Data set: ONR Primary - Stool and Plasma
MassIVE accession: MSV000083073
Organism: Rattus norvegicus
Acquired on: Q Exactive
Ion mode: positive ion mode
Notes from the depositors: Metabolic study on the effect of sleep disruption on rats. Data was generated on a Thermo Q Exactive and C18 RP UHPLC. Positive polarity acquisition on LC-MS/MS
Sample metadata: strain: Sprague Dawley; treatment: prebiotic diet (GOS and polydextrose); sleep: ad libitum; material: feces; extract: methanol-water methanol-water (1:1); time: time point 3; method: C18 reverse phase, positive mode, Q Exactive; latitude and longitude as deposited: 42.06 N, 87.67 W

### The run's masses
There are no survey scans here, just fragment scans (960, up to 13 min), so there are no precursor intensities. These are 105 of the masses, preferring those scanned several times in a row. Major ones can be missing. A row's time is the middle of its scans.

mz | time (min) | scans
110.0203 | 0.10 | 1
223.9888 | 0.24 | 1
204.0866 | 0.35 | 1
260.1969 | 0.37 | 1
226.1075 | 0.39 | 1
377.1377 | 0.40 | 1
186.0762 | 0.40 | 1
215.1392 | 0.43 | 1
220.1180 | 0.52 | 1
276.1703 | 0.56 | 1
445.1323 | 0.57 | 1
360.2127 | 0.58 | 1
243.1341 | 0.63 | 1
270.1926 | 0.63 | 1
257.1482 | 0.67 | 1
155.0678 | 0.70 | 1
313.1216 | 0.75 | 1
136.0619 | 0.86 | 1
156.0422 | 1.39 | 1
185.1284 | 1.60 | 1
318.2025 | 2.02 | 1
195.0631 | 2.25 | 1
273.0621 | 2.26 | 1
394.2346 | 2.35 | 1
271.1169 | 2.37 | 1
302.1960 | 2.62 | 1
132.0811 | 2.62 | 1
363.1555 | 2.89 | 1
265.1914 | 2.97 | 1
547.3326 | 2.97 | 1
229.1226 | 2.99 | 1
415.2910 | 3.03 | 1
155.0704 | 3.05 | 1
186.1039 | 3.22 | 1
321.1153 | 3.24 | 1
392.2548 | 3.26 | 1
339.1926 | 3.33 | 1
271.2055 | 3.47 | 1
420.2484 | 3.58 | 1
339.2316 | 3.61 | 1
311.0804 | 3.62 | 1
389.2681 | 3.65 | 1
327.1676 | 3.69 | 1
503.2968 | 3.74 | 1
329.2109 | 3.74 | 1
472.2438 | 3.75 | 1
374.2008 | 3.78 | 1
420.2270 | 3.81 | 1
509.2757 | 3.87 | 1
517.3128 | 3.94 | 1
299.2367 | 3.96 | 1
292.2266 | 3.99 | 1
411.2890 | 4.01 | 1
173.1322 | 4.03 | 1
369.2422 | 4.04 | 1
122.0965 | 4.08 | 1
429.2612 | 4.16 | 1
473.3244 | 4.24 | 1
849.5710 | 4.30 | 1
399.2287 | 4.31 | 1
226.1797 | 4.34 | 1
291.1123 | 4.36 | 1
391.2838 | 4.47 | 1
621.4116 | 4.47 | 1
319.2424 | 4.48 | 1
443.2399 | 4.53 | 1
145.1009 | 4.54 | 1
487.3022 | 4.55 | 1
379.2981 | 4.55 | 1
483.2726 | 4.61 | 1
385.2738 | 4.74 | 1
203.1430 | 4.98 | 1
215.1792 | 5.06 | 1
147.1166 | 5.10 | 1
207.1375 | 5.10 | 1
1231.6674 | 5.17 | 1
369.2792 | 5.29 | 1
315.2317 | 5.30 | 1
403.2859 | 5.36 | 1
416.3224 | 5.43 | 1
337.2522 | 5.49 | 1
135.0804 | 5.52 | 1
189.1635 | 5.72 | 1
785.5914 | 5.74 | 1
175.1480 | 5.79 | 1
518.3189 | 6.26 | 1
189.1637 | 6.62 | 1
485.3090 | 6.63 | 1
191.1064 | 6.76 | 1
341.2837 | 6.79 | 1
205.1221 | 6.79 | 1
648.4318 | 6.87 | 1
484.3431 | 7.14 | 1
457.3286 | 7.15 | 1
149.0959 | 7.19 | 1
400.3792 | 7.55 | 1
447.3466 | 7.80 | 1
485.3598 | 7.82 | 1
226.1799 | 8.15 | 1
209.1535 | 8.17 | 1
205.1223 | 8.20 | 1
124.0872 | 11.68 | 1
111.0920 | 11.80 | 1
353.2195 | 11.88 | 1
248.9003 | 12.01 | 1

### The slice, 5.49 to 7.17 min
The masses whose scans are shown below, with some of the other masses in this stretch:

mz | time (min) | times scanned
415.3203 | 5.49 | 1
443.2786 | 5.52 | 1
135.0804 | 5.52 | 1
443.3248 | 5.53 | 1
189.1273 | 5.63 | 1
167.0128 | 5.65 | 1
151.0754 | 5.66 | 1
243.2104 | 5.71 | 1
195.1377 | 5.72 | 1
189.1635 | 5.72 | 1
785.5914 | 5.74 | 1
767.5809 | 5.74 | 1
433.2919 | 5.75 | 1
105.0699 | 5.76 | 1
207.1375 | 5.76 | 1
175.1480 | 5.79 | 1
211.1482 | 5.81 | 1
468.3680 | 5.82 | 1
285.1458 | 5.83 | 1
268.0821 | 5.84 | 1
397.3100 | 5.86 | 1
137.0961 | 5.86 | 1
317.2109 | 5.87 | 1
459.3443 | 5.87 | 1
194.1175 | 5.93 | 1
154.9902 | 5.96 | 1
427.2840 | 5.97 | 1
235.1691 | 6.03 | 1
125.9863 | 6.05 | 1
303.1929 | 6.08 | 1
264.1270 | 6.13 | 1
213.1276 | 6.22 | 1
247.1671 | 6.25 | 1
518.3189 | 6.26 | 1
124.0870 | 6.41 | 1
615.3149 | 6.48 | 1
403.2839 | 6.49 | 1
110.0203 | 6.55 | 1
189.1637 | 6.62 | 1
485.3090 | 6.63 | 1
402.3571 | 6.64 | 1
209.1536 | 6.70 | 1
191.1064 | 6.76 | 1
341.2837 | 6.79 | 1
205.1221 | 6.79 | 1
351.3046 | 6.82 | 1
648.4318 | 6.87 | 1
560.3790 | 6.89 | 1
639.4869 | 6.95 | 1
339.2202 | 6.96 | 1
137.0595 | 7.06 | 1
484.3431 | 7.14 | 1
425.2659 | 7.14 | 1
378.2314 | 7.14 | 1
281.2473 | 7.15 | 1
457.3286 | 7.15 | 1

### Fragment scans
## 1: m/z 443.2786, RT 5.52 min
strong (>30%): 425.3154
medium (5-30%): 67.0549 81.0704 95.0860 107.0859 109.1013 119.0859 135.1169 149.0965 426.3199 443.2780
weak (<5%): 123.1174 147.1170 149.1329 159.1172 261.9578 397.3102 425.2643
Ion formula C27H39O5+; adduct and structure open.

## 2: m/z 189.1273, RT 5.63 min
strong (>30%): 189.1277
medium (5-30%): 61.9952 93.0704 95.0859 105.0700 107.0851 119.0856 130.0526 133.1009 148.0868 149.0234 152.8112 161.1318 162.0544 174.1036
Tentative composition C13H17O+. Confidence 0.88.
Structure candidates for C13H16O [M+H]+, most likely first:
  29% CC12CCC=C3CCC=C(C=O)C1C32
  7% C=C1CCCC12C1CCCC12C=C=O
  6% C=CC=C(C)C1=CC=C(C(C)=O)CC1
  5% CC(C)=C1C=CC2CC=C(C=O)CC12
  53% none of these
Peak assignments:
  189.1277: C13H17O+ (precursor)
  174.1036: C12H14O+•
  161.1318: C12H17+
  133.1009: C10H13+
  119.0856: C9H11+
  107.0851: C8H11+
  105.0700: C8H9+
  95.0859: C7H11+
  93.0704: C7H9+

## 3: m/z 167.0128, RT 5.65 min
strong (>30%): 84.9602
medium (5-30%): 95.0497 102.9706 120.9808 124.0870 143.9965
Likely inorganic or metal-containing ion. Confidence 0.80.

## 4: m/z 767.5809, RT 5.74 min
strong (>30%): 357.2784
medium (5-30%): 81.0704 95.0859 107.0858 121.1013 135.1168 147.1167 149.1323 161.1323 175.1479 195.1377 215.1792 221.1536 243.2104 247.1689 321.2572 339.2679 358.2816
Tentatively CC(CCC(=O)OC1CCC2(C)C(CCC3C2CC(O)C2(C)C(C(C)CCC(=O)O)CCC32)C1)C1CCC2C3CCC4CC(O)CCC4(C)C3CC(O)C12C or a related isomer (C48H78O7, [M+H]+). Confidence 0.51. Likely class: Steroids and steroid derivatives.
Peak assignments:
  357.2784: C24H37O2+
  339.2679: C24H35O+
  321.2572: C24H33+
  247.1689: C16H23O2+
  243.2104: C18H27+
  221.1536: C14H21O2+
  215.1792: C16H23+
  195.1377: C12H19O2+
  175.1479: C13H19+
  161.1323: C12H17+
  149.1323: C11H17+
  147.1167: C11H15+
  135.1168: C10H15+
  121.1013: C9H13+
  107.0858: C8H11+
  95.0859: C7H11+
  81.0704: C6H9+

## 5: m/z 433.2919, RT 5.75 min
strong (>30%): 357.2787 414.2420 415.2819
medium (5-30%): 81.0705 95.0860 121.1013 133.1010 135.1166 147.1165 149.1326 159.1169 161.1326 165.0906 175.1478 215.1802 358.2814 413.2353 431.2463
Tentative composition C24H42NaO5+. This ion alone may not settle the call. Confidence 0.58.
Peak assignments:
  415.2819: C24H40NaO4+
  357.2787: C24H37O2+
  215.1802: C16H23+
  175.1478: C13H19+
  165.0906: C10H13O2+
  161.1326: C12H17+
  159.1169: C12H15+
  149.1326: C11H17+
  147.1165: C11H15+
  135.1166: C10H15+
  133.1010: C10H13+
  121.1013: C9H13+
  95.0860: C7H11+
  81.0705: C6H9+

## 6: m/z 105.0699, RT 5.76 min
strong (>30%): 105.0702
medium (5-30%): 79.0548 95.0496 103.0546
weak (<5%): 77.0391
Ion formula C8H9+; adduct and structure open.

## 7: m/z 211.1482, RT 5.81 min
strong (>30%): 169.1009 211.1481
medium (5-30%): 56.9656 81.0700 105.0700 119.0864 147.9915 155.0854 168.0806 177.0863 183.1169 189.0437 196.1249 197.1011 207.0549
Ion formula C16H19+; adduct and structure open. A better scan would help confirm this. Confidence 0.98.
Peak assignments:
  211.1481: C16H19+ (precursor)
  196.1249: C15H16+•
  183.1169: C14H15+
  169.1009: C13H13+
  155.0854: C12H11+
  119.0864: C9H11+
  105.0700: C8H9+
  81.0700: C6H9+

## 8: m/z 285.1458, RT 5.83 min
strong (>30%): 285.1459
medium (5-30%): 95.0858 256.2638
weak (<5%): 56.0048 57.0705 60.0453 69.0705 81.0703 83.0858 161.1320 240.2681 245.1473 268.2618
Tentative composition C16H22NaO3+. A better scan would help confirm this. Confidence 0.82.
Peak assignments:
  285.1459: C16H22NaO3+ (precursor)
  161.1320: C12H17+
  95.0858: C7H11+
  83.0858: C6H11+
  81.0703: C6H9+
  69.0705: C5H9+
  57.0705: C4H9+

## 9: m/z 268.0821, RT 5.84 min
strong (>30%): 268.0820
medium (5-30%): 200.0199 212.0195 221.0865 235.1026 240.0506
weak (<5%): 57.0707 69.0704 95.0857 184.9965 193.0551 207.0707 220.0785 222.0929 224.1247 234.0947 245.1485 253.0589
Neutral losses: C2H4 to 240.0506, CH4S to 220.0785, C4H8 to 212.0195, C5H8 to 200.0199. Candidate ion formulas, none certain: C13H18NOS2+ 0.62. The first would be C13H17NOS2 as [M+H]+. Under C13H18NOS2+: peaks explained: 240.0506 C11H14NOS2+, 234.0947 C13H16NOS+, 220.0785 C12H14NOS+, 212.0195 C9H10NOS2+, 200.0199 C8H10NOS2+, 95.0857 C7H11+, 69.0704 C5H9+, 57.0707 C4H9+.

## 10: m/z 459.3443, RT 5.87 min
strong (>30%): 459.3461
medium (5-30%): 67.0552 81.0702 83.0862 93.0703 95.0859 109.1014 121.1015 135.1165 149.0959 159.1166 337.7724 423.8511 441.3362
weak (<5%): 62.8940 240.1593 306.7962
Tentative composition C29H47O4+. A better scan would help confirm this. Confidence 0.58.
Peak assignments:
  459.3461: C29H47O4+ (precursor)
  441.3362: C29H45O3+
  159.1166: C12H15+
  149.0959: C10H13O+
  135.1165: C10H15+
  121.1015: C9H13+
  109.1014: C8H13+
  95.0859: C7H11+
  93.0703: C7H9+
  83.0862: C6H11+
  81.0702: C6H9+
  67.0552: C5H7+

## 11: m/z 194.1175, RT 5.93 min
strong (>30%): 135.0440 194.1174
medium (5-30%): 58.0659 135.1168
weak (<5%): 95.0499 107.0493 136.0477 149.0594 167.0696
[M]+ of C11H16NO2; best candidate, uncertain: (4-carboxyphenyl)methyl-trimethylazanium, C[N+](C)(C)Cc1ccc(C(=O)O)cc1. Confidence 0.56.
Structure candidates for C11H16NO2 [M]+, most likely first:
  56% (4-carboxyphenyl)methyl-trimethylazanium, C[N+](C)(C)Cc1ccc(C(=O)O)cc1
  6% (3-carboxyphenyl)methyl-trimethylazanium, C[N+](C)(C)Cc1cccc(C(=O)O)c1
  38% none of these
Peak assignments:
  194.1174: C11H16NO2+ (precursor)
  149.0594: C9H9O2+
  135.1168: C10H15+
  135.0440: C8H7O2+
  107.0493: C7H7O+
  95.0499: C6H7O+
  58.0659: C3H8N+

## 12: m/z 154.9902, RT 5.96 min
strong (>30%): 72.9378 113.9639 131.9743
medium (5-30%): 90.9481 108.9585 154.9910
Likely inorganic or metal-containing ion. Confidence 0.80.

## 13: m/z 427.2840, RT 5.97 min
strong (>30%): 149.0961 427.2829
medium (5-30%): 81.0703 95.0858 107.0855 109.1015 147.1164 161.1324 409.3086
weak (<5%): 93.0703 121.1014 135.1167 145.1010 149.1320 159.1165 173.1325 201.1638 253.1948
Tentative composition C27H39O4+. Confidence 0.73.
Peak assignments:
  427.2829: C27H39O4+ (precursor)
  253.1948: C19H25+
  201.1638: C15H21+
  173.1325: C13H17+
  161.1324: C12H17+
  159.1165: C12H15+
  149.1320: C11H17+
  149.0961: C10H13O+
  147.1164: C11H15+
  145.1010: C11H13+
  135.1167: C10H15+
  121.1014: C9H13+
  109.1015: C8H13+
  107.0855: C8H11+
  95.0858: C7H11+
  93.0703: C7H9+
  81.0703: C6H9+

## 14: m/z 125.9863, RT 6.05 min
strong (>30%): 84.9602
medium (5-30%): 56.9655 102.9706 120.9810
Probably not a sample metabolite as such: calcium adduct ion, CaC3H4NO2+. Confidence 0.65.

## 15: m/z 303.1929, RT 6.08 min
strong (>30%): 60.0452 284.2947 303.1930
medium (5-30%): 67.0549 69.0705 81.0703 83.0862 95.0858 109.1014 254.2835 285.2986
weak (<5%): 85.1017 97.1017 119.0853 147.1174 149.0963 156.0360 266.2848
Small ions: 149.0963 C10H13O+, 147.1174 C11H15+, 119.0853 C9H11+, 109.1014 C8H13+, 97.1017 C7H13+, 95.0858 C7H11+, 83.0862 C6H11+, 81.0703 C6H9+, 69.0705 C5H9+, 67.0549 C5H7+, 60.0452 C2H6NO+.

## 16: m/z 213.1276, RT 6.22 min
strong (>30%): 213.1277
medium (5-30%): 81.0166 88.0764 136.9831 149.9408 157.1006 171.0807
C15H17O+; most likely C15H16O as [M+H]+. No structure assigned. A better scan would help confirm this. Confidence 0.77.
Peak assignments:
  213.1277: C15H17O+ (precursor)
  171.0807: C12H11O+
  157.1006: C12H13+

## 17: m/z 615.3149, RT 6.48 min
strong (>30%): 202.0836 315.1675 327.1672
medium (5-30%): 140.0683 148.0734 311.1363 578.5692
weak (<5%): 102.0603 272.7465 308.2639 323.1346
C33H44N4NaO6+; most likely C33H44N4O6 as [M+Na]+. No structure assigned. Confidence 0.95. Likely class: Tetrapyrroles and derivatives.
Structure candidates for C33H44N4O6 [M+Na]+, most likely first:
  14% C=CC1=C(C)C(Cc2[nH]c(CC3=C(CCC(=O)O)C(C)C(=CC4NC(=O)C(C)C4CC)N3)c(CCC(=O)O)c2C)NC1=O
  86% none of these
Peak assignments:
  202.0836: C10H13NNaO2+
  148.0734: C7H11NNaO+
  140.0683: C5H11NNaO2+

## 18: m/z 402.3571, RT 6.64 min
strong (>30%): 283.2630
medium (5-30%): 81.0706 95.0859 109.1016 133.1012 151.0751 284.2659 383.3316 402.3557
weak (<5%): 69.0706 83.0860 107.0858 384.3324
Ion formula C23H48NO4+; adduct and structure open. Confidence 0.99.
Structure candidates for C23H48NO4 [M]+, most likely first:
  37% 2-hexadecanoyloxyethyl-bis(2-hydroxyethyl)-methylazanium, CCCCCCCCCCCCCCCC(=O)OCC[N+](C)(CCO)CCO
  63% none of these
Peak assignments:
  402.3557: C23H48NO4+ (precursor)
  283.2630: C18H35O2+
  151.0751: C9H11O2+
  133.1012: C10H13+
  109.1016: C8H13+
  107.0858: C8H11+
  95.0859: C7H11+
  83.0860: C6H11+
  81.0706: C6H9+
  69.0706: C5H9+

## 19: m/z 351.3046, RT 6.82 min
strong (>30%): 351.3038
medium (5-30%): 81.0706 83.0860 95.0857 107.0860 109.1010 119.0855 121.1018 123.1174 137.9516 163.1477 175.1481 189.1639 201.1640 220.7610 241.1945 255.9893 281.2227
Tentative composition C26H39+. Confidence 0.54.
Structure candidates for C26H38 [M+H]+, most likely first:
  13% C=C1C=CC2(C)C(=C1)CCC1C2CCC2(C)C1CC(C)C2(C)C(=C)CC
  87% none of these
Peak assignments:
  351.3038: C26H39+ (precursor)
  241.1945: C18H25+
  201.1640: C15H21+
  189.1639: C14H21+
  175.1481: C13H19+
  163.1477: C12H19+
  123.1174: C9H15+
  121.1018: C9H13+
  119.0855: C9H11+
  109.1010: C8H13+
  107.0860: C8H11+
  95.0857: C7H11+
  83.0860: C6H11+
  81.0706: C6H9+

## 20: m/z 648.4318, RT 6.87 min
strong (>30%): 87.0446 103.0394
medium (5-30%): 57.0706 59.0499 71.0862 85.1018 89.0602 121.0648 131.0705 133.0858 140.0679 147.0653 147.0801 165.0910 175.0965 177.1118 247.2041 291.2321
C33H62NO11+; most likely C33H58O11 as [M+NH4]+. No structure assigned. Confidence 0.98. Likely class: Phenol ethers.
Structure candidates for C33H58O11 [M+NH4]+, most likely first:
  11% CCCCCCCCCc1ccc(OCCOCCOCCOCCOCCOCCOCCOCCOCC(=O)O)cc1 (in silico)
  5% CCC(C)CCC(CC)c1ccc(OCCOCCOCCOCCOCCOCCOCCOCCOCC(=O)O)cc1
  84% none of these
Peak assignments:
  291.2321: C19H31O2+
  177.1118: C8H17O4+
  175.0965: C8H15O4+
  165.0910: C10H13O2+
  147.0801: C10H11O+
  147.0653: C6H11O4+
  133.0858: C6H13O3+
  131.0705: C6H11O3+
  121.0648: C8H9O+
  103.0394: C4H7O3+
  89.0602: C4H9O2+
  87.0446: C4H7O2+
  85.1018: C6H13+
  71.0862: C5H11+
  59.0499: C3H7O+
  57.0706: C4H9+

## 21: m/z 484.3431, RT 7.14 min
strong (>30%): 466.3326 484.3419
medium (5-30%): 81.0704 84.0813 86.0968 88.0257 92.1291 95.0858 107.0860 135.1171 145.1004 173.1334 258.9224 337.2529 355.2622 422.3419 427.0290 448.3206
Tentative composition C30H46NO4+. Confidence 0.74.
Peak assignments:
  484.3419: C30H46NO4+ (precursor)
  466.3326: C30H44NO3+
  448.3206: C30H42NO2+
  422.3419: C29H44NO+
  355.2622: C24H35O2+
  337.2529: C24H33O+
  173.1334: C13H17+
  145.1004: C11H13+
  135.1171: C10H15+
  107.0860: C8H11+
  95.0858: C7H11+
  86.0968: C5H12N+
  84.0813: C5H10N+
  81.0704: C6H9+

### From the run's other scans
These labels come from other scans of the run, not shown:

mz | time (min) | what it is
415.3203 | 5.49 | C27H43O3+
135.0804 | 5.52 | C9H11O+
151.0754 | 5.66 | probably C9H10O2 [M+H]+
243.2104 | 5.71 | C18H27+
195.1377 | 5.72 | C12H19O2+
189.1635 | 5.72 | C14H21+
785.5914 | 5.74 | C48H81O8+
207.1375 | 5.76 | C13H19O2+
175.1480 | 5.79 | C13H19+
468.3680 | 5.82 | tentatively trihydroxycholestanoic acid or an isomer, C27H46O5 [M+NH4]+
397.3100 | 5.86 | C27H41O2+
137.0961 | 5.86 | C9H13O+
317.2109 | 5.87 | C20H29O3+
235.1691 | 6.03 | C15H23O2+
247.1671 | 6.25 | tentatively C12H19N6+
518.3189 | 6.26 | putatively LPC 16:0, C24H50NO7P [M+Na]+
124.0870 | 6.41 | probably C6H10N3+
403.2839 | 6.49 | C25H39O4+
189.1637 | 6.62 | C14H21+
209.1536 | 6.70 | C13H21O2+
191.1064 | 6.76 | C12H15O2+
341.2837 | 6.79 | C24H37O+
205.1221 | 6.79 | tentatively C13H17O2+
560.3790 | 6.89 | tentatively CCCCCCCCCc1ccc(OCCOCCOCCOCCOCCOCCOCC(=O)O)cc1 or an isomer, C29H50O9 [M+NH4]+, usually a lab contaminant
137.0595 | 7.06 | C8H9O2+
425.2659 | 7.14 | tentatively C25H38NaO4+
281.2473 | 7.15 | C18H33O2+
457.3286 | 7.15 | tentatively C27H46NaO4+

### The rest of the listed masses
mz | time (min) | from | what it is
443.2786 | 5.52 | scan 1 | probably C27H39O5+
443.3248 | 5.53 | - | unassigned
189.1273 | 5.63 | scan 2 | tentatively C13H17O+
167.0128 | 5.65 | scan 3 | probably an inorganic or metal-containing ion
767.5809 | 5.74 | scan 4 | tentatively CC(CCC(=O)OC1CCC2(C)C(CCC3C2CC(O)C2(C)C(C(C)CCC(=O)O)CCC32)C1)C1CCC2C3CCC4CC(O)CCC4(C)C3CC(O)C12C or an isomer, C48H78O7 [M+H]+
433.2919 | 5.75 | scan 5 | tentatively C24H42NaO5+
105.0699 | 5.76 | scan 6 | probably C8H9+
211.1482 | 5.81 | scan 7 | probably C16H19+
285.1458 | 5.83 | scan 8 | tentatively C16H22NaO3+
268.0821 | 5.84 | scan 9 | unassigned
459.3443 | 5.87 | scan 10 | tentatively C29H47O4+
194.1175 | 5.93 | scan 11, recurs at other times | tentatively (4-carboxyphenyl)methyl-trimethylazanium, C11H16NO2 [M]+, usually a lab contaminant (perhaps background, or a peak's tail)
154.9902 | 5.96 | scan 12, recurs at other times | probably an inorganic or metal-containing ion (perhaps background, or a peak's tail)
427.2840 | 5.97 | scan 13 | tentatively C27H39O4+
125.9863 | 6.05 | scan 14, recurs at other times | probably a calcium adduct ion (perhaps background, or a peak's tail)
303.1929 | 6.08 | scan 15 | unassigned
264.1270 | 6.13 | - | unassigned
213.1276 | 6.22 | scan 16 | probably C15H16O [M+H]+
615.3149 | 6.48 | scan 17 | probably C33H44N4O6 [M+Na]+
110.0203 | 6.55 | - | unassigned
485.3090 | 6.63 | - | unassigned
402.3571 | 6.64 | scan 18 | C23H48NO4+
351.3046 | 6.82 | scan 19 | tentatively C26H39+
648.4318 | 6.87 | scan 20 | probably C33H58O11 [M+NH4]+
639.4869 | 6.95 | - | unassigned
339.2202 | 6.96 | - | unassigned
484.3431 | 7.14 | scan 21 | tentatively C30H46NO4+
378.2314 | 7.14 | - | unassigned